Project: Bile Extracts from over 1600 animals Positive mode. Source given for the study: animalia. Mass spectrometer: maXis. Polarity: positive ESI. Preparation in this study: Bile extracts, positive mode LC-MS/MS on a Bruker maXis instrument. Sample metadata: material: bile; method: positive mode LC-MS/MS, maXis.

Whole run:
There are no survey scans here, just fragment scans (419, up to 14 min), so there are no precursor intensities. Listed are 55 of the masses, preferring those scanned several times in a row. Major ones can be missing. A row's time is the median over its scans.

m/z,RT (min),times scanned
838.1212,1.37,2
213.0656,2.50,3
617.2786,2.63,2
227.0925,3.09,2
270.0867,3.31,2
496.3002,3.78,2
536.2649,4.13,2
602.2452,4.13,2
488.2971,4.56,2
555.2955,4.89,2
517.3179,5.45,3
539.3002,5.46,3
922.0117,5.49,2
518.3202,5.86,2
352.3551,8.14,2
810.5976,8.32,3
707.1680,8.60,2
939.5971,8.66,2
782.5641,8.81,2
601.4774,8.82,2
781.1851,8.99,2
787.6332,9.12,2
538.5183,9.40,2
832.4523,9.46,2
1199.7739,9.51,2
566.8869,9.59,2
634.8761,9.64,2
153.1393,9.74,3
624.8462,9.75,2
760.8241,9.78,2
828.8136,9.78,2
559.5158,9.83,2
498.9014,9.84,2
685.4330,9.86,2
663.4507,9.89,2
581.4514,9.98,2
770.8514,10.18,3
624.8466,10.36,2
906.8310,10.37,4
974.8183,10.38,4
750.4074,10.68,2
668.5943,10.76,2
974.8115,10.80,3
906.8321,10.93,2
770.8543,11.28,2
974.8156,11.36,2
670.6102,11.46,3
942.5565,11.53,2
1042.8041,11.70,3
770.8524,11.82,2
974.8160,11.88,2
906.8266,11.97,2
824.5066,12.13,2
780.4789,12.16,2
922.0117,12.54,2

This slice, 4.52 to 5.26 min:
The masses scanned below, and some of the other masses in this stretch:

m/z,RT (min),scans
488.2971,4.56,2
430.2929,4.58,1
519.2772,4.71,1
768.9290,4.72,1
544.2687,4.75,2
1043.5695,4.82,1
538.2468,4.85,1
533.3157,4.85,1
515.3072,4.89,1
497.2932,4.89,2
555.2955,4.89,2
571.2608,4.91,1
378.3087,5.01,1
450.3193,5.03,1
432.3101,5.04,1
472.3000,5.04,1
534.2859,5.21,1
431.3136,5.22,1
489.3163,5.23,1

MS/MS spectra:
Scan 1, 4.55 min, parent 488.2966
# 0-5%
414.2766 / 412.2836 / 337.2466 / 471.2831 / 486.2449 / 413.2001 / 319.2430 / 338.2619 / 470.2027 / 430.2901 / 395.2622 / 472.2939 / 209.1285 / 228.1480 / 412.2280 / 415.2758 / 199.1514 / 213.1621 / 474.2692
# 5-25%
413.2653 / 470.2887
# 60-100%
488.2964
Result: Tentatively glycocholic acid, CC(CCC(=O)NCC(=O)O)C1CCC2C3C(O)CC4CC(O)CCC4(C)C3CC(O)C12C (C26H43NO6, [M+Na]+).
Annotated peaks:
- 413.2653 = C24H38NaO4+
- 430.2901 = C24H41NNaO4+
- 470.2887 = C26H41NNaO5+
- 488.2964 = C26H43NNaO6+ precursor
Chance of each structure for C26H43NO6 [M+Na]+:
- glycocholic acid, CC(CCC(=O)NCC(=O)O)C1CCC2C3C(O)CC4CC(O)CCC4(C)C3CC(O)C12C (0.55)
- CC(CCC(=O)NCC(=O)O)C1CCC2C3CC(O)C4CC(O)CCC4(C)C3CC(O)C12C (0.04)
- not listed (0.41)

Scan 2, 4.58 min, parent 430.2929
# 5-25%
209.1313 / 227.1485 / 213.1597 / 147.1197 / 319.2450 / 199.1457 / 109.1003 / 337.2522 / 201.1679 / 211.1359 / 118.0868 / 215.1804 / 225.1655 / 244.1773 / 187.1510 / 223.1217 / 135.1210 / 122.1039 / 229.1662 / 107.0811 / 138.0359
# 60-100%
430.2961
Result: Best ion formula, uncertain: C26H40NO4+. A better scan would help confirm this.

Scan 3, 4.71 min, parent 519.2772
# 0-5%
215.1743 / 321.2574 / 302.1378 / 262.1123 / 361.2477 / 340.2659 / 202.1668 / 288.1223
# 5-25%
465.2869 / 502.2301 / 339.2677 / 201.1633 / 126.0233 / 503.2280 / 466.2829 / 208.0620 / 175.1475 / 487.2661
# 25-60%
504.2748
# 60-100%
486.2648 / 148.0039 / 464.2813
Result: Best ion formula, uncertain: C27H44NaO6S+. This ion alone may not settle the call. Much of the strong signal is not assigned to this ion.

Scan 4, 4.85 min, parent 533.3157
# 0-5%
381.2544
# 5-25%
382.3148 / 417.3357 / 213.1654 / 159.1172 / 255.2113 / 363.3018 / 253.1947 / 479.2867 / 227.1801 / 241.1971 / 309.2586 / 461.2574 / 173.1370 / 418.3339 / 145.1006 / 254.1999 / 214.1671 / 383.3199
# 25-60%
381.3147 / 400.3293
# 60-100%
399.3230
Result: Ion formula C27H49O8S+; adduct and structure open. Much of the strong signal is not assigned to this ion.

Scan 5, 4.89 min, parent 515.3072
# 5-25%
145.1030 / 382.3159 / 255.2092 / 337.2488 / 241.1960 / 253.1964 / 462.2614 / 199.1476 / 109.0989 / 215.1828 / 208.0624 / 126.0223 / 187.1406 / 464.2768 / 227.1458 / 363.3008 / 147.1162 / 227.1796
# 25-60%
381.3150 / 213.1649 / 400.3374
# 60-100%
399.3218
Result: Best ion formula, uncertain: C27H47O7S+. Likely class: Steroids and steroid derivatives. A better scan would help confirm this.
Annotated peaks:
- 145.1030 = C8H17S+
- 147.1162 = C11H15+
- 199.1476 = C15H19+
- 215.1828 = C13H27S+
- 227.1458 = C13H23OS+
- 227.1796 = C17H23+
- 255.2092 = C19H27+
- 381.3150 = C24H45OS+

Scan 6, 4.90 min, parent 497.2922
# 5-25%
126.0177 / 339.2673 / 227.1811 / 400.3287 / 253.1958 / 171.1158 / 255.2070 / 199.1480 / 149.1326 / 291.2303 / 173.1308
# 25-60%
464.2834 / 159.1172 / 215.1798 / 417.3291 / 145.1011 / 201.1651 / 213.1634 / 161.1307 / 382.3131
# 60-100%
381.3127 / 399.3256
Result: Ion formula C27H45O6S+; adduct and structure open. Likely class: Steroids and steroid derivatives.
Annotated peaks:
- 145.1011 = C11H13+
- 149.1326 = C11H17+
- 159.1172 = C12H15+
- 161.1307 = C12H17+
- 171.1158 = C13H15+
- 173.1308 = C13H17+
- 199.1480 = C15H19+
- 213.1634 = C16H21+
- 215.1798 = C16H23+
- 291.2303 = C19H31O2+
- 339.2673 = C24H35O+
- 399.3256 = C27H43O2+

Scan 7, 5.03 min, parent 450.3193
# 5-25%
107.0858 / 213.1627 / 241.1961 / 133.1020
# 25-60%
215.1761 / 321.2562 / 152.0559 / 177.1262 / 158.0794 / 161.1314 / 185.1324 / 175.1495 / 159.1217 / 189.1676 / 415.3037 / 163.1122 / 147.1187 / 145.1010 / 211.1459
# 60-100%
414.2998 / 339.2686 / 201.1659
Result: Tentative: Glycoursodeoxycholic acid (C26H43NO5, [M+H]+), CC(CCC(=O)NCC(=O)O)C1CCC2C3C(O)CC4CC(O)CCC4(C)C3CCC12C, or a close isomer. The spectrum does not separate it from glycodeoxycholic acid (CC(CCC(=O)NCC(=O)O)C1CCC2C3CCC4CC(O)CCC4(C)C3CC(O)C12C). Class: Steroids and steroid derivatives.
Annotated peaks:
- 107.0858 = C8H11+
- 133.1020 = C10H13+
- 145.1010 = C11H13+
- 161.1314 = C12H17+
- 163.1122 = C11H15O+
- 175.1495 = C13H19+
- 177.1262 = C12H17O+
- 185.1324 = C14H17+
- 201.1659 = C15H21+
- 211.1459 = C16H19+
- 213.1627 = C16H21+
- 241.1961 = C18H25+
- 321.2562 = C24H33+
- 339.2686 = C24H35O+
- 414.2998 = C26H40NO3+

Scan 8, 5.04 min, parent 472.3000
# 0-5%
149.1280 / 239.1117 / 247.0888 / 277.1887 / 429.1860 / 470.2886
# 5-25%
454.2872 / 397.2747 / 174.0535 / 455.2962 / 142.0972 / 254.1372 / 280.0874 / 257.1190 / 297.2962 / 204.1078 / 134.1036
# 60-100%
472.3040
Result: Elutes with scan 7, and the two masses fit one molecule, C26H43NO5, as [M+H]+ there and [M+Na]+ here. That would make the ion C26H43NNaO5+.

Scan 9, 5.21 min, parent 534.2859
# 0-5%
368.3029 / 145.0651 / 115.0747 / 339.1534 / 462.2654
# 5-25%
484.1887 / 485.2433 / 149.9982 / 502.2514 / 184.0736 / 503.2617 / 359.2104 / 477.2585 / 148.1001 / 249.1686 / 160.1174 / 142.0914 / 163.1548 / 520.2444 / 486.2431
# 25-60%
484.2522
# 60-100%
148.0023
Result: Best ion formula, uncertain: C27H45NNaO6S+. A better scan would help confirm this.
Annotated peaks:
- 115.0747 = C6H11O2+
- 145.0651 = C10H9O+
- 149.9982 = C5H5NNaOS+

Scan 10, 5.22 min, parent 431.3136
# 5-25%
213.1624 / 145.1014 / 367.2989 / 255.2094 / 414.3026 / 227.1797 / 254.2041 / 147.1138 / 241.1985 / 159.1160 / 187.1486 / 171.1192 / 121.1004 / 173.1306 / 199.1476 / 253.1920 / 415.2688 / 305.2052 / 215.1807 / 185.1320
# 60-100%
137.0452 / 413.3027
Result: Ion formula C27H43O4+; adduct and structure open. A better scan would help confirm this.
Annotated peaks:
- 121.1004 = C9H13+
- 145.1014 = C11H13+
- 159.1160 = C12H15+
- 173.1306 = C13H17+
- 185.1320 = C14H17+
- 187.1486 = C14H19+
- 199.1476 = C15H19+
- 213.1624 = C16H21+
- 215.1807 = C16H23+
- 227.1797 = C17H23+
- 255.2094 = C19H27+
- 367.2989 = C26H39O+
- 413.3027 = C27H41O3+

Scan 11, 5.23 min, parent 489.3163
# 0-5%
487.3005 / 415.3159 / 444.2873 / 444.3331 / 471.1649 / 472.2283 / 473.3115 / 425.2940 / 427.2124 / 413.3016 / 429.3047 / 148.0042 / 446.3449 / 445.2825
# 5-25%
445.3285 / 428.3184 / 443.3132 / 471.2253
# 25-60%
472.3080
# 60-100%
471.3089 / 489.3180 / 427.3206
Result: Ion C27H46NaO6+, likely [M+Na]+ of C27H46O6; structure open. Likely class: Steroids and steroid derivatives.
Annotated peaks:
- 415.3159 = C25H44NaO3+
- 427.3206 = C26H44NaO3+
- 443.3132 = C26H44NaO4+
- 445.3285 = C26H46NaO4+
- 471.3089 = C27H44NaO5+
- 489.3180 = C27H46NaO6+ precursor
Chance of each structure for C27H46O6 [M+Na]+:
- CC(CCC(O)C(C)C(=O)O)C1CCC2C3C(O)CC4CC(O)CCC4(C)C3CC(O)C12C (0.07)
- CC(CCCC(C)(O)C(=O)O)C1CCC2C3C(O)CC4CC(O)CCC4(C)C3CC(O)C12C (0.05)
- not listed (0.88)

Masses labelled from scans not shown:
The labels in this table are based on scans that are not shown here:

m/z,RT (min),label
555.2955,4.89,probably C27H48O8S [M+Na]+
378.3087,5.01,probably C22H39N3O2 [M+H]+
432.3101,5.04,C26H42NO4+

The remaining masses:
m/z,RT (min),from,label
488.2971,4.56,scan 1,"tentatively glycocholic acid, C26H43NO6 [M+Na]+"
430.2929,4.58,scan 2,tentatively C26H40NO4+
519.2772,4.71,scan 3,tentatively C27H44NaO6S+ (the spectrum may be mixed)
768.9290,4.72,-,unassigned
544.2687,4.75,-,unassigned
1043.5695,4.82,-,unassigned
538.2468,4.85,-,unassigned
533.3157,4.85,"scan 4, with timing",probably [M+H]+ of the molecule that gives 555.2955 (C27H48O8S)
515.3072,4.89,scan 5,tentatively C27H47O7S+
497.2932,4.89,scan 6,C27H45O6S+
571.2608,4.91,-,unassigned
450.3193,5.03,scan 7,"tentatively Glycoursodeoxycholic acid or an isomer, C26H43NO5 [M+H]+"
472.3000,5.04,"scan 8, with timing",probably [M+Na]+ of the molecule that gives 450.3193 (tentatively Glycoursodeoxycholic acid or an isomer)
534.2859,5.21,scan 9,tentatively C27H45NNaO6S+
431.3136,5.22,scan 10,probably C27H43O4+
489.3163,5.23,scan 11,probably C27H46O6 [M+Na]+

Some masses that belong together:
- At 4.89 min, 2 masses probably come from one molecule, C27H48O8S: 555.2955 [M+Na]+ and 533.3157 [M+H]+.
- At 5.03 min, 2 masses probably come from one molecule, tentatively Glycoursodeoxycholic acid or an isomer (C26H43NO5): 450.3193 [M+H]+ and 472.3000 [M+Na]+.